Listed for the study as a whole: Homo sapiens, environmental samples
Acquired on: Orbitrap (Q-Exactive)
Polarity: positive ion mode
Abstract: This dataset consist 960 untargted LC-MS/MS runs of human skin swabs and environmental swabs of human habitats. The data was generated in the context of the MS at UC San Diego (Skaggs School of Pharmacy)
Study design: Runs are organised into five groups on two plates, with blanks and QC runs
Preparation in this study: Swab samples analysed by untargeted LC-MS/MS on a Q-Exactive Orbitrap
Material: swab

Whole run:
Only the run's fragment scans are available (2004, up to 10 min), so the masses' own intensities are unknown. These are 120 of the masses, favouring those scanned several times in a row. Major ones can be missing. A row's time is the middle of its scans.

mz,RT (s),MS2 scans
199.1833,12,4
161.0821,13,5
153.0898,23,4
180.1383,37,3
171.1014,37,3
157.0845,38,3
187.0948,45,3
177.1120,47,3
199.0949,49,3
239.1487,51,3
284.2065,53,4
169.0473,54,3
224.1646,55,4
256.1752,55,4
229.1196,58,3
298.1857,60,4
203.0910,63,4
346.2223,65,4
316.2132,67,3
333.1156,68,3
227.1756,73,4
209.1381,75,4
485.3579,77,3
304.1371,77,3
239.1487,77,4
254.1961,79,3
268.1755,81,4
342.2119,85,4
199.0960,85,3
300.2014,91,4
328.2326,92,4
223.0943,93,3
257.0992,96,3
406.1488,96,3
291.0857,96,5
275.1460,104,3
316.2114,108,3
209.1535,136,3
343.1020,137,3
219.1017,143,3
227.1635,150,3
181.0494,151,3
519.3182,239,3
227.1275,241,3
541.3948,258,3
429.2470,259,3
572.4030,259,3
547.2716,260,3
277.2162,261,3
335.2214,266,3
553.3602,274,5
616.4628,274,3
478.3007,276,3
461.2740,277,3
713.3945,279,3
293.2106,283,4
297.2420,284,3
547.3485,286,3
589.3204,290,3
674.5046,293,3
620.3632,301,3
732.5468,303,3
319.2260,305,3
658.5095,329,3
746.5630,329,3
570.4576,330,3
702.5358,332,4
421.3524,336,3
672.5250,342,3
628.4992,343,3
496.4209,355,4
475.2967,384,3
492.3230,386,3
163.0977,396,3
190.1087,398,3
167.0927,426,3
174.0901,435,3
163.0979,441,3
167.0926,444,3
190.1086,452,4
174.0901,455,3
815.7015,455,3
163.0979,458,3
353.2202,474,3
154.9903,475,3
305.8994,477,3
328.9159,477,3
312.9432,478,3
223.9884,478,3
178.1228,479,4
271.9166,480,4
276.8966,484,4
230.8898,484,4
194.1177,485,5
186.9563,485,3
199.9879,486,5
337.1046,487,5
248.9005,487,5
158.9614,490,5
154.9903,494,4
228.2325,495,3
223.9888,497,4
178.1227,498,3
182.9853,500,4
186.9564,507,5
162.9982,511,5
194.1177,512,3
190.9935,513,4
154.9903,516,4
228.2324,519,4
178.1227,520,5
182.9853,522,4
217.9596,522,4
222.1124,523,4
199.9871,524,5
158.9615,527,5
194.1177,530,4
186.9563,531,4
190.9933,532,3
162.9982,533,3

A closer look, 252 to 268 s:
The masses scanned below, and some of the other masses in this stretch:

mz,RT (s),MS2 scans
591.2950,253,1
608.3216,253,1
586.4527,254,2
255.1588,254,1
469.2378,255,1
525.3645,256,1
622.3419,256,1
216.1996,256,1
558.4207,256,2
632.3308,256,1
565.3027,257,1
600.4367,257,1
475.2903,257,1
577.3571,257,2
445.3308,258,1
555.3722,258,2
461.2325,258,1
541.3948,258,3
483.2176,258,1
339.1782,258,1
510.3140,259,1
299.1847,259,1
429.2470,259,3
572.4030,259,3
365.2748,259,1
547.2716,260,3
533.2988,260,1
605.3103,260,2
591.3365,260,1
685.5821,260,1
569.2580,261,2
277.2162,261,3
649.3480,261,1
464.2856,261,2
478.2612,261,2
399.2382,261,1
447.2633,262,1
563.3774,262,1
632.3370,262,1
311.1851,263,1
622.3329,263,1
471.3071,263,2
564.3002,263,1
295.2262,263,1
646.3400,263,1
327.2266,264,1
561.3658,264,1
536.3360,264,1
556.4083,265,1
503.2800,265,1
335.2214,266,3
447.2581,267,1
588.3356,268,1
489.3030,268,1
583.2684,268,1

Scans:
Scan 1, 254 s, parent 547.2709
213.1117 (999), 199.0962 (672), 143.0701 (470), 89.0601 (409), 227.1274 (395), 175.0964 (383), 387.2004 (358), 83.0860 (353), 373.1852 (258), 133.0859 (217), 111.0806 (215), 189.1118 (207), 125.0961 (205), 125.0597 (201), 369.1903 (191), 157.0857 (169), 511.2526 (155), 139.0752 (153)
Tentative composition C26H43O12+. Another ion of the same compound would help confirm this. (p = 0.62).
Peak assignments:
  m/z 511.2526 C26H39O10+ (loss of 2 H2O)
  m/z 387.2004 C19H31O8+
  m/z 373.1852 C18H29O8+
  m/z 369.1903 C19H29O7+
  m/z 227.1274 C12H19O4+
  m/z 213.1117 C11H17O4+
  m/z 199.0962 C10H15O4+
  m/z 189.1118 C9H17O4+
  m/z 175.0964 C8H15O4+
  m/z 157.0857 C8H13O3+
  m/z 143.0701 C7H11O3+
  m/z 139.0752 C8H11O2+
  m/z 125.0961 C8H13O+
  m/z 125.0597 C7H9O2+
  m/z 111.0806 C7H11O+
  m/z 89.0601 C4H9O2+
  m/z 83.0860 C6H11+

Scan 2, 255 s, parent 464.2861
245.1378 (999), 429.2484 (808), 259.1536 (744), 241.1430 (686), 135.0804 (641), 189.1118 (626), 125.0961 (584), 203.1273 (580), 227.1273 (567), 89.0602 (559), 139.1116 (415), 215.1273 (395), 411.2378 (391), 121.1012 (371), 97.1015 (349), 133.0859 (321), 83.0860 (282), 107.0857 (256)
Tentative composition C22H42NO9+.
Peak assignments:
  m/z 429.2484 C22H37O8+ (loss of H2O + NH3)
  m/z 411.2378 C22H35O7+ (loss of 2 H2O + NH3)
  m/z 259.1536 C13H23O5+
  m/z 245.1378 C12H21O5+
  m/z 241.1430 C13H21O4+
  m/z 227.1273 C12H19O4+
  m/z 215.1273 C11H19O4+
  m/z 203.1273 C10H19O4+
  m/z 189.1118 C9H17O4+
  m/z 139.1116 C9H15O+
  m/z 135.0804 C9H11O+
  m/z 125.0961 C8H13O+
  m/z 121.1012 C9H13+
  m/z 107.0857 C8H11+
  m/z 97.1015 C7H13+
  m/z 89.0602 C4H9O2+
  m/z 83.0860 C6H11+

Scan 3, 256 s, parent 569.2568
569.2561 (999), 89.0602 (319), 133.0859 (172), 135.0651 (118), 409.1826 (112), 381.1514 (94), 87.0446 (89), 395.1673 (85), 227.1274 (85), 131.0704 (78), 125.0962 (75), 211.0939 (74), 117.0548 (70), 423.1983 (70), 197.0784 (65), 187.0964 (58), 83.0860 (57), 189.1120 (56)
Tentative composition C26H42NaO12+. Another ion of the same compound would help confirm this. (p = 0.70).
Peak assignments:
  m/z 569.2561 precursor
  m/z 423.1983 C20H32NaO8+
  m/z 409.1826 C19H30NaO8+
  m/z 395.1673 C18H28NaO8+
  m/z 381.1514 C17H26NaO8+
  m/z 227.1274 C12H19O4+
  m/z 211.0939 C9H16NaO4+
  m/z 197.0784 C8H14NaO4+
  m/z 189.1120 C9H17O4+
  m/z 187.0964 C9H15O4+
  m/z 135.0651 C5H11O4+
  m/z 131.0704 C6H11O3+
  m/z 125.0962 C8H13O+
  m/z 117.0548 C5H9O3+
  m/z 89.0602 C4H9O2+
  m/z 87.0446 C4H7O2+
  m/z 83.0860 C6H11+

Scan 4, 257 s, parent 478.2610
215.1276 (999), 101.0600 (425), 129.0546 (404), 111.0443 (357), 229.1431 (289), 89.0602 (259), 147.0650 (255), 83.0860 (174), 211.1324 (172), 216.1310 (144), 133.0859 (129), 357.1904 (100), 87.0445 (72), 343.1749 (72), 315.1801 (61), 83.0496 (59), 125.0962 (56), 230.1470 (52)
Fragments with one fitting formula: 111.0443 C6H7O2+, 101.0600 C5H9O2+, 89.0602 C4H9O2+, 87.0445 C4H7O2+, 83.0860 C6H11+, 83.0496 C5H7O+.

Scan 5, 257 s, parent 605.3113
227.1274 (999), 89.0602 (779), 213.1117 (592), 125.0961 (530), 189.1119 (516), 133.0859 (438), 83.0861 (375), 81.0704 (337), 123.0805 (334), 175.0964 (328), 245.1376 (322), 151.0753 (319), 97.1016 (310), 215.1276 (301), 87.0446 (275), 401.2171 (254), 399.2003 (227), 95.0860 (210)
Candidate ion formulas, none certain: C36H45O8+ 0.50. Top candidate: [M+H]+ of C36H44O8. Assuming C36H45O8+: fragments: 401.2171 C20H33O8+, 399.2003 C20H31O8+, 245.1376 C12H21O5+, 227.1274 C12H19O4+, 215.1276 C11H19O4+, 213.1117 C11H17O4+, 189.1119 C9H17O4+, 175.0964 C8H15O4+, 151.0753 C9H11O2+, 125.0961 C8H13O+, 123.0805 C8H11O+, 97.1016 C7H13+, 95.0860 C7H11+, 87.0446 C4H7O2+, 83.0861 C6H11+, 81.0704 C6H9+.

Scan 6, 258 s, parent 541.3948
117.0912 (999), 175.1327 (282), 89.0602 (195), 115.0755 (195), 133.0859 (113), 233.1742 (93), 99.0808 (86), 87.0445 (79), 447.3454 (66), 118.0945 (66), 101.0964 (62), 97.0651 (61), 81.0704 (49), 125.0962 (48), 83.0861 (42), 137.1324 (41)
[M+H]+ of C27H56O10; a weak lead is PPG (9), CC(O)COC(C)COC(C)COC(C)COC(C)COC(C)COC(C)COC(C)COC(C)CO or something close to it. (p = 0.66).
Peak assignments:
  m/z 233.1742 C12H25O4+
  m/z 175.1327 C9H19O3+
  m/z 137.1324 C10H17+
  m/z 125.0962 C8H13O+
  m/z 117.0912 C6H13O2+
  m/z 115.0755 C6H11O2+
  m/z 101.0964 C6H13O+
  m/z 99.0808 C6H11O+
  m/z 97.0651 C6H9O+
  m/z 89.0602 C4H9O2+
  m/z 87.0445 C4H7O2+
  m/z 83.0861 C6H11+
  m/z 81.0704 C6H9+
Candidates for C27H56O10 [M+H]+, with the chance of each:
  PPG (9), CC(O)COC(C)COC(C)COC(C)COC(C)COC(C)COC(C)COC(C)COC(C)CO, p=33%
  none of these, p=67%

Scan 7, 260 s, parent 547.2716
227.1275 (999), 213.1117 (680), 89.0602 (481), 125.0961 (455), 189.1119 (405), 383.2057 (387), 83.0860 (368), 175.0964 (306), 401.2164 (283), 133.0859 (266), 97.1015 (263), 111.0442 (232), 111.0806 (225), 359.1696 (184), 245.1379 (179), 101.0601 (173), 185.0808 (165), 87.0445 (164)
Tentative composition C26H43O12+. A better scan would help confirm this. (p = 0.66).
Peak assignments:
  m/z 401.2164 C20H33O8+
  m/z 383.2057 C20H31O7+
  m/z 359.1696 C17H27O8+
  m/z 245.1379 C12H21O5+
  m/z 227.1275 C12H19O4+
  m/z 213.1117 C11H17O4+
  m/z 189.1119 C9H17O4+
  m/z 185.0808 C9H13O4+
  m/z 175.0964 C8H15O4+
  m/z 125.0961 C8H13O+
  m/z 111.0806 C7H11O+
  m/z 111.0442 C6H7O2+
  m/z 101.0601 C5H9O2+
  m/z 97.1015 C7H13+
  m/z 89.0602 C4H9O2+
  m/z 87.0445 C4H7O2+
  m/z 83.0860 C6H11+
Candidates for C26H42O12 [M+H]+, with the chance of each:
  O=C(O)CCCCC(=O)OCCCCOC(=O)CCCCC(=O)OCCCCOC(=O)CCCCC(=O)O (in silico), p=10%
  none of these, p=90%

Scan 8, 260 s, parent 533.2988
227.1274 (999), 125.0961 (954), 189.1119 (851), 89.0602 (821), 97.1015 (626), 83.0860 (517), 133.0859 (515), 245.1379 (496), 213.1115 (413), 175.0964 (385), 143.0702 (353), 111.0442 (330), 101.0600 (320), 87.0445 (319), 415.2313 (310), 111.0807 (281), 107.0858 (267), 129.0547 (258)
Fragments with one fitting formula: 111.0807 C7H11O+, 111.0442 C6H7O2+, 107.0858 C8H11+, 101.0600 C5H9O2+, 97.1015 C7H13+, 89.0602 C4H9O2+, 87.0445 C4H7O2+, 83.0860 C6H11+.

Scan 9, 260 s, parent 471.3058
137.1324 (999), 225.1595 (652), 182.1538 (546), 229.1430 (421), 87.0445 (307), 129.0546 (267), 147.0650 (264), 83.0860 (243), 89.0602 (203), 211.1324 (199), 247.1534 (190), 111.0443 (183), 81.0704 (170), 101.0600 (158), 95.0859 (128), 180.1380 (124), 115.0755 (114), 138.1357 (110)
Candidate ion formulas, none certain: C24H43N2O7+ 0.63. Top candidate: [M+H]+ of C24H42N2O7. Assuming C24H43N2O7+: assigned product ions: 247.1534 C12H23O5+, 229.1430 C12H21O4+, 225.1595 C12H21N2O2+, 211.1324 C12H19O3+, 182.1538 C11H20NO+, 180.1380 C11H18NO+, 147.0650 C6H11O4+, 137.1324 C10H17+, 129.0546 C6H9O3+, 115.0755 C6H11O2+, 111.0443 C6H7O2+, 101.0600 C5H9O2+, 95.0859 C7H11+, 87.0445 C4H7O2+, 83.0860 C6H11+, 81.0704 C6H9+.

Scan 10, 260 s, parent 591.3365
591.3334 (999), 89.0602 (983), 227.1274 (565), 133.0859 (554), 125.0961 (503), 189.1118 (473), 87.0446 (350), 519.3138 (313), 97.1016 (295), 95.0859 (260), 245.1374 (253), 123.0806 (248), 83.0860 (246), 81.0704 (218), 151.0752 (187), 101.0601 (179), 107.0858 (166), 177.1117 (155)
Candidate ion formulas, none certain: C29H51O12+ 0.69. Top candidate: [M+H]+ of C29H50O12. Assuming C29H51O12+: peaks explained: 245.1374 C12H21O5+, 227.1274 C12H19O4+, 189.1118 C9H17O4+, 151.0752 C9H11O2+, 125.0961 C8H13O+, 123.0806 C8H11O+, 107.0858 C8H11+, 101.0601 C5H9O2+, 97.1016 C7H13+, 95.0859 C7H11+, 89.0602 C4H9O2+, 87.0446 C4H7O2+, 83.0860 C6H11+, 81.0704 C6H9+.

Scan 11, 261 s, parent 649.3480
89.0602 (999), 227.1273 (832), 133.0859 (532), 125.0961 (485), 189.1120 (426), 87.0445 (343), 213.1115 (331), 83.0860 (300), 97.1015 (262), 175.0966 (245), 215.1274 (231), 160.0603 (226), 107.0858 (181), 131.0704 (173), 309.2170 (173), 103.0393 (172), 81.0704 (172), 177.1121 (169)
Fragments with one fitting formula: 131.0704 C6H11O3+, 107.0858 C8H11+, 103.0393 C4H7O3+, 97.1015 C7H13+, 89.0602 C4H9O2+, 87.0445 C4H7O2+, 83.0860 C6H11+, 81.0704 C6H9+.

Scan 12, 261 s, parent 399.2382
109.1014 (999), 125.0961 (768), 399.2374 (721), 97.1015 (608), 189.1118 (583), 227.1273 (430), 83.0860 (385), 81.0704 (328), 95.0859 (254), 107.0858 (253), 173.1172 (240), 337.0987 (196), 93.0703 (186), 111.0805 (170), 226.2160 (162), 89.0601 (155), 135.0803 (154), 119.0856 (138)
C21H35O7+; most likely C21H34O7 as [M+H]+. No structure assigned. (p = 0.71).
Peak assignments:
  m/z 399.2374 precursor
  m/z 227.1273 C12H19O4+
  m/z 189.1118 C9H17O4+
  m/z 173.1172 C9H17O3+
  m/z 135.0803 C9H11O+
  m/z 125.0961 C8H13O+
  m/z 119.0856 C9H11+
  m/z 111.0805 C7H11O+
  m/z 109.1014 C8H13+
  m/z 107.0858 C8H11+
  m/z 97.1015 C7H13+
  m/z 95.0859 C7H11+
  m/z 93.0703 C7H9+
  m/z 89.0601 C4H9O2+
  m/z 83.0860 C6H11+
  m/z 81.0704 C6H9+

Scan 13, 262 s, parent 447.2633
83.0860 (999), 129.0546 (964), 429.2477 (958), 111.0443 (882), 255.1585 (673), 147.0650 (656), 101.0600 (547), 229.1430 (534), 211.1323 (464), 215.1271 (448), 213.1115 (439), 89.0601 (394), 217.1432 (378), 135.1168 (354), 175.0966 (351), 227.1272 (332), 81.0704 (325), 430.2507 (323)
Fragments with one fitting formula: 135.1168 C10H15+, 111.0443 C6H7O2+, 101.0600 C5H9O2+, 89.0601 C4H9O2+, 83.0860 C6H11+, 81.0704 C6H9+.

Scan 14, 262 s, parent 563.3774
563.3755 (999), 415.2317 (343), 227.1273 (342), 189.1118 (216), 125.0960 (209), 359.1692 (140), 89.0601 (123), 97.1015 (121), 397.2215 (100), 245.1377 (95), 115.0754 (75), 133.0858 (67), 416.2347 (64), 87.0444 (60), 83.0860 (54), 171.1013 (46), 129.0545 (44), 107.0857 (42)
Appears at about the same time as scan 6, and the two masses fit one molecule, C27H56O10, as [M+H]+ there and [M+Na]+ here. That would make the ion C27H56NaO10+.
Peak assignments:
  m/z 563.3755 precursor
  m/z 245.1377 C12H21O5+
  m/z 227.1273 C12H19O4+
  m/z 189.1118 C9H17O4+
  m/z 171.1013 C9H15O3+
  m/z 129.0545 C6H9O3+
  m/z 125.0960 C8H13O+
  m/z 115.0754 C6H11O2+
  m/z 107.0857 C8H11+
  m/z 97.1015 C7H13+
  m/z 89.0601 C4H9O2+
  m/z 87.0444 C4H7O2+
  m/z 83.0860 C6H11+

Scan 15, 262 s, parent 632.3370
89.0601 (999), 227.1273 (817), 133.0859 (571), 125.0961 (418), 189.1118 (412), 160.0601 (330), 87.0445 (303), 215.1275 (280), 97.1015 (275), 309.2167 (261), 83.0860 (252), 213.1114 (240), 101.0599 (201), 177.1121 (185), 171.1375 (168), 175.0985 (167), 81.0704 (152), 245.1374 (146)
Fragments with one fitting formula: 101.0599 C5H9O2+, 97.1015 C7H13+, 89.0601 C4H9O2+, 87.0445 C4H7O2+, 83.0860 C6H11+, 81.0704 C6H9+.

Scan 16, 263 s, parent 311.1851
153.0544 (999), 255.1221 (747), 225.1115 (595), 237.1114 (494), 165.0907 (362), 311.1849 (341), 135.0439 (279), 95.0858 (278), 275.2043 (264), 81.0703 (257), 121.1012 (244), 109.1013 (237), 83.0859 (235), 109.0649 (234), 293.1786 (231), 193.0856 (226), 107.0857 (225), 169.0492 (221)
C17H27O5+; most likely C17H26O5 as [M+H]+. No structure assigned. (p = 0.76).
Peak assignments:
  m/z 311.1849 precursor
  m/z 255.1221 C13H19O5+ (loss of C4H8)
  m/z 237.1114 C13H17O4+ (loss of C4H10O)
  m/z 225.1115 C12H17O4+ (loss of C5H10O)
  m/z 193.0856 C11H13O3+
  m/z 169.0492 C8H9O4+
  m/z 165.0907 C10H13O2+
  m/z 153.0544 C8H9O3+
  m/z 135.0439 C8H7O2+
  m/z 121.1012 C9H13+
  m/z 109.1013 C8H13+
  m/z 109.0649 C7H9O+
  m/z 107.0857 C8H11+
  m/z 95.0858 C7H11+
  m/z 83.0859 C6H11+
  m/z 81.0703 C6H9+

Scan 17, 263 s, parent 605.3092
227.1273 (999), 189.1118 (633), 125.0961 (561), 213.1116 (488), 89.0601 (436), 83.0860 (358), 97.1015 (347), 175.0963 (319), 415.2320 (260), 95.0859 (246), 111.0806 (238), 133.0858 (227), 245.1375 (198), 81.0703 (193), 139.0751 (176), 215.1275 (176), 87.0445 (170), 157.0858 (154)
Fragments with one fitting formula: 111.0806 C7H11O+, 97.1015 C7H13+, 95.0859 C7H11+, 89.0601 C4H9O2+, 87.0445 C4H7O2+, 83.0860 C6H11+, 81.0703 C6H9+. Candidate ion formulas, none certain: C36H45O8+ 0.45; C29H50O11P+ 0.11.

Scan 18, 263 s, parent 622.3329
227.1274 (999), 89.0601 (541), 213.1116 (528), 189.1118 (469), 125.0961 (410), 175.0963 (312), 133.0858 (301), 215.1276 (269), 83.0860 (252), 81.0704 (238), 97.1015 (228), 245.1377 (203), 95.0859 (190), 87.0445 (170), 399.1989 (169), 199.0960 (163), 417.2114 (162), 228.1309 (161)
Fragments with one fitting formula: 97.1015 C7H13+, 95.0859 C7H11+, 89.0601 C4H9O2+, 87.0445 C4H7O2+, 83.0860 C6H11+, 81.0704 C6H9+. Candidate ion formulas, none certain: C31H48N3O10+ 0.08.

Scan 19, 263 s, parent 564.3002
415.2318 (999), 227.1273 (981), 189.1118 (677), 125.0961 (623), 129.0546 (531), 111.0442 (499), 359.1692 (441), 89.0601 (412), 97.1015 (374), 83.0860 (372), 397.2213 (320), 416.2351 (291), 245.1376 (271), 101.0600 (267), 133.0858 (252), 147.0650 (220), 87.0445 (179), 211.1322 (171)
C26H46NO12+; most likely C26H42O12 as [M+NH4]+. No structure assigned. A better scan would help confirm this. (p = 0.92).
Peak assignments:
  m/z 415.2318 C21H35O8+
  m/z 397.2213 C21H33O7+
  m/z 359.1692 C17H27O8+
  m/z 245.1376 C12H21O5+
  m/z 227.1273 C12H19O4+
  m/z 211.1322 C12H19O3+
  m/z 189.1118 C9H17O4+
  m/z 147.0650 C6H11O4+
  m/z 129.0546 C6H9O3+
  m/z 125.0961 C8H13O+
  m/z 111.0442 C6H7O2+
  m/z 101.0600 C5H9O2+
  m/z 97.1015 C7H13+
  m/z 89.0601 C4H9O2+
  m/z 87.0445 C4H7O2+
  m/z 83.0860 C6H11+
Candidates for C26H42O12 [M+NH4]+, with the chance of each:
  O=C(O)CCCCC(=O)OCCCCOC(=O)CCCCC(=O)OCCCCOC(=O)CCCCC(=O)O (in silico), p=16%
  none of these, p=84%

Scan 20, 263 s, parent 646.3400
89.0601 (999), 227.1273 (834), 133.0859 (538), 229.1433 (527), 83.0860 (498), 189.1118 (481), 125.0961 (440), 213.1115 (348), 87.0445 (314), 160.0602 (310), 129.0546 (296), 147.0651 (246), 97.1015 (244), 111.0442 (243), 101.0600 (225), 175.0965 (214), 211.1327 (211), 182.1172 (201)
Fragments with one fitting formula: 111.0442 C6H7O2+, 101.0600 C5H9O2+, 97.1015 C7H13+, 89.0601 C4H9O2+, 87.0445 C4H7O2+, 83.0860 C6H11+. Candidate ion formulas, none certain: C31H52NO13+ 0.10.

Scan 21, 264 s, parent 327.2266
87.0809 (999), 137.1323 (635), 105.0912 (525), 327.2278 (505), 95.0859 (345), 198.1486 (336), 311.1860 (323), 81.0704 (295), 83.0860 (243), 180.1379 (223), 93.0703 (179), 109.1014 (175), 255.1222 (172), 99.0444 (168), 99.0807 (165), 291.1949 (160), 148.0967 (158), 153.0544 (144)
Fragments with one fitting formula: 148.0967 C6H14NO3+, 137.1323 C10H17+, 109.1014 C8H13+, 105.0912 C5H13O2+, 99.0807 C6H11O+, 99.0444 C5H7O2+, 95.0859 C7H11+, 93.0703 C7H9+, 87.0809 C5H11O+, 83.0860 C6H11+, 81.0704 C6H9+. Candidate ion formulas, none certain: C17H31N2O4+ 0.29.

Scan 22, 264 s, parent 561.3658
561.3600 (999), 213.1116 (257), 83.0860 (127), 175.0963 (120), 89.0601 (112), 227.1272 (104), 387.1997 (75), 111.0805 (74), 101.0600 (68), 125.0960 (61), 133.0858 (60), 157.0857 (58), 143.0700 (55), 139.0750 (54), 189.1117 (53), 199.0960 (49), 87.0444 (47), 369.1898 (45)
Fragments with one fitting formula: 101.0600 C5H9O2+, 89.0601 C4H9O2+, 87.0444 C4H7O2+, 83.0860 C6H11+.

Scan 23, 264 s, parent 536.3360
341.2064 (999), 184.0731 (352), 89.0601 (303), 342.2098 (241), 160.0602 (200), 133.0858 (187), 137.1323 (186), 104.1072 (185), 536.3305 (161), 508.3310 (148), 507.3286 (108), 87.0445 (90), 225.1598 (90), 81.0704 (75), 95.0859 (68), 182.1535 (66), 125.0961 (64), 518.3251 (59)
Tentative composition C26H51NO8P+. A better scan would help confirm this.

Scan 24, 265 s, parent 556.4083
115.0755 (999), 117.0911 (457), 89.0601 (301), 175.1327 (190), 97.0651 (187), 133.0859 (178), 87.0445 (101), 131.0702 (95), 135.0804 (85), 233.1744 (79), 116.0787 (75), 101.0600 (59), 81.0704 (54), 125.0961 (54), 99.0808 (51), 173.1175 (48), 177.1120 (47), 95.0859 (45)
C27H58NO10+; most likely C27H54O10 as [M+NH4]+. No structure assigned. A better scan would help confirm this. (p = 0.83).
Peak assignments:
  m/z 233.1744 C12H25O4+
  m/z 175.1327 C9H19O3+
  m/z 173.1175 C9H17O3+
  m/z 135.0804 C9H11O+
  m/z 131.0702 C6H11O3+
  m/z 125.0961 C8H13O+
  m/z 117.0911 C6H13O2+
  m/z 115.0755 C6H11O2+
  m/z 101.0600 C5H9O2+
  m/z 99.0808 C6H11O+
  m/z 97.0651 C6H9O+
  m/z 95.0859 C7H11+
  m/z 89.0601 C4H9O2+
  m/z 87.0445 C4H7O2+
  m/z 81.0704 C6H9+

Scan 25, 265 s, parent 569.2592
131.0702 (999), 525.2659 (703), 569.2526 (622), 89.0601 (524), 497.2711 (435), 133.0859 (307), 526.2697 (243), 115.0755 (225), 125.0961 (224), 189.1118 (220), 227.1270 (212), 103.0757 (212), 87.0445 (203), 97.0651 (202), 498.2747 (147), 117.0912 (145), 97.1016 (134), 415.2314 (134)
Fragments with one fitting formula: 117.0912 C6H13O2+, 115.0755 C6H11O2+, 103.0757 C5H11O2+, 97.1016 C7H13+, 97.0651 C6H9O+, 89.0601 C4H9O2+, 87.0445 C4H7O2+. Candidate ion formulas, none certain: C26H42NaO12+ 0.08.

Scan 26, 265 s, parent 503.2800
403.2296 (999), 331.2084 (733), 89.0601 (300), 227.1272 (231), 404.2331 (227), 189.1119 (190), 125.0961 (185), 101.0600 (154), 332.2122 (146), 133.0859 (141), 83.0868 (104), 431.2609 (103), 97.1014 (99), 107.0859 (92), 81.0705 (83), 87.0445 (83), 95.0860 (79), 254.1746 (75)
Fragments with one fitting formula: 107.0859 C8H11+, 101.0600 C5H9O2+, 97.1014 C7H13+, 95.0860 C7H11+, 89.0601 C4H9O2+, 87.0445 C4H7O2+, 81.0705 C6H9+.

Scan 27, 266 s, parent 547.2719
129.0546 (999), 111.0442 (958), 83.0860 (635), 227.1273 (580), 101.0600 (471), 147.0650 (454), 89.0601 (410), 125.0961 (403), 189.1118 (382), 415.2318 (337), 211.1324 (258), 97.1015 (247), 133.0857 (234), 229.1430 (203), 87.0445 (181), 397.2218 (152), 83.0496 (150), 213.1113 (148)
Comes out with scan 19, and together they fit one molecule, C26H42O12, as [M+NH4]+ there and [M+H]+ here. That would make the ion C26H43O12+.
Peak assignments:
  m/z 415.2318 C21H35O8+
  m/z 397.2218 C21H33O7+
  m/z 229.1430 C12H21O4+
  m/z 227.1273 C12H19O4+
  m/z 213.1113 C11H17O4+
  m/z 211.1324 C12H19O3+
  m/z 189.1118 C9H17O4+
  m/z 147.0650 C6H11O4+
  m/z 129.0546 C6H9O3+
  m/z 125.0961 C8H13O+
  m/z 111.0442 C6H7O2+
  m/z 101.0600 C5H9O2+
  m/z 97.1015 C7H13+
  m/z 89.0601 C4H9O2+
  m/z 87.0445 C4H7O2+
  m/z 83.0860 C6H11+
  m/z 83.0496 C5H7O+
Candidates for C26H42O12 [M+H]+, with the chance of each:
  O=C(O)CCCCC(=O)OCCCCOC(=O)CCCCC(=O)OCCCCOC(=O)CCCCC(=O)O (in silico), p=12%
  none of these, p=88%

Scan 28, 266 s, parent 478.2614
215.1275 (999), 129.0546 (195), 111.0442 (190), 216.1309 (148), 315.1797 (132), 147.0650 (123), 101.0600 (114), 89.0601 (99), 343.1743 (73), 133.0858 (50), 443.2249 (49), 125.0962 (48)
Candidate ion formulas, none certain: C26H40NO5S+ 0.75. Top candidate: [M+H]+ of C26H39NO5S. Assuming C26H40NO5S+: assigned ions: 443.2249 C26H35O4S+, 343.1743 C21H27O2S+, 315.1797 C20H27OS+, 215.1275 C11H19O4+, 147.0650 C6H11O4+, 129.0546 C6H9O3+, 125.0962 C8H13O+, 111.0442 C6H7O2+, 101.0600 C5H9O2+.

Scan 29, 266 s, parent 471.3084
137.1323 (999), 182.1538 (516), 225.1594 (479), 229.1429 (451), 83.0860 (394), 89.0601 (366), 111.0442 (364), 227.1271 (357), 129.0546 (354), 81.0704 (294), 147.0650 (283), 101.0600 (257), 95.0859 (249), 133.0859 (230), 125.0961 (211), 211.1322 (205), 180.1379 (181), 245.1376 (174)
Fragments with one fitting formula: 137.1323 C10H17+, 111.0442 C6H7O2+, 101.0600 C5H9O2+, 95.0859 C7H11+, 89.0601 C4H9O2+, 83.0860 C6H11+, 81.0704 C6H9+. Candidate ion formulas, none certain: C24H43N2O7+ 0.13.

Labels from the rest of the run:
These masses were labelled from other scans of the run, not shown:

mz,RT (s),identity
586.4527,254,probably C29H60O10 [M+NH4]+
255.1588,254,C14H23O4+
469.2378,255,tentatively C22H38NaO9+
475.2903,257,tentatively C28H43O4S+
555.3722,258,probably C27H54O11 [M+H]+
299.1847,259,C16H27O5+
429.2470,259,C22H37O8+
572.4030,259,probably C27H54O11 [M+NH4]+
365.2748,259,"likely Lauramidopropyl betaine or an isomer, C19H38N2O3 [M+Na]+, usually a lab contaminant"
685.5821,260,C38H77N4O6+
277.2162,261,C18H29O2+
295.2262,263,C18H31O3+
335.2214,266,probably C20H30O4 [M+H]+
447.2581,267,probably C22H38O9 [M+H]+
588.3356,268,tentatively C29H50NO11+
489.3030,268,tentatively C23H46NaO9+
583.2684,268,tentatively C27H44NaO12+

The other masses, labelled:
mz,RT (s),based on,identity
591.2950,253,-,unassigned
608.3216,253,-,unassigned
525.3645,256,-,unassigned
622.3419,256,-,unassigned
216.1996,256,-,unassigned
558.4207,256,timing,"probably [M+NH4]+ of the molecule that gives 541.3948 (tentatively PPG (9) or an isomer), usually a lab contaminant"
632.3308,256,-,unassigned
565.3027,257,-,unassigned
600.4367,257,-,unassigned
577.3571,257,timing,probably [M+Na]+ of the molecule that gives 572.4030 (C27H54O11)
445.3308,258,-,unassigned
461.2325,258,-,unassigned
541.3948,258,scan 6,"tentatively PPG (9) or an isomer, C27H56O10 [M+H]+, usually a lab contaminant"
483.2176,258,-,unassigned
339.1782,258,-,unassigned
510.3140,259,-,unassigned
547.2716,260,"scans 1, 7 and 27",probably C26H42O12 [M+H]+
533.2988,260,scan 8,unassigned
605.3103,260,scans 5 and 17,unassigned
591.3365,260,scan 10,unassigned
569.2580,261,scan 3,tentatively C26H42NaO12+
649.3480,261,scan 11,unassigned
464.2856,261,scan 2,tentatively C22H42NO9+
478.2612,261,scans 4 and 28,unassigned
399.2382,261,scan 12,probably C21H34O7 [M+H]+
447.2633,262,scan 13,unassigned
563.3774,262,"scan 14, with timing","probably [M+Na]+ of the molecule that gives 541.3948 (tentatively PPG (9) or an isomer), usually a lab contaminant"
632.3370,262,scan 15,unassigned
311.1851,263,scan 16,probably C17H26O5 [M+H]+
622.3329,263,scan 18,unassigned
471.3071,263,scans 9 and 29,unassigned
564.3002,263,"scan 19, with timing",probably [M+NH4]+ of the molecule that gives 547.2716 (C26H42O12)
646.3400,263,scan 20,unassigned
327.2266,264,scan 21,unassigned
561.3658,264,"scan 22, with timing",probably [M+Na]+ of the molecule that gives 556.4083 (C27H54O10)
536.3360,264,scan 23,tentatively C26H51NO8P+
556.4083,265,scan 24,probably C27H54O10 [M+NH4]+
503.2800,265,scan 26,unassigned

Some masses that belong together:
- At 258 s, 3 masses probably come from one molecule, tentatively PPG (9) or an isomer (C27H56O10), usually a lab contaminant: 541.3948 [M+H]+, 563.3774 [M+Na]+ and 558.4207 [M+NH4]+.
- At 259 s, 2 masses probably come from one molecule, C27H54O11: 572.4030 [M+NH4]+ and 577.3571 [M+Na]+.
- At 260 s, 2 masses probably come from one molecule, C26H42O12: 547.2716 [M+H]+ and 564.3002 [M+NH4]+.
- At 265 s, 2 masses probably come from one molecule, C27H54O10: 556.4083 [M+NH4]+ and 561.3658 [M+Na]+.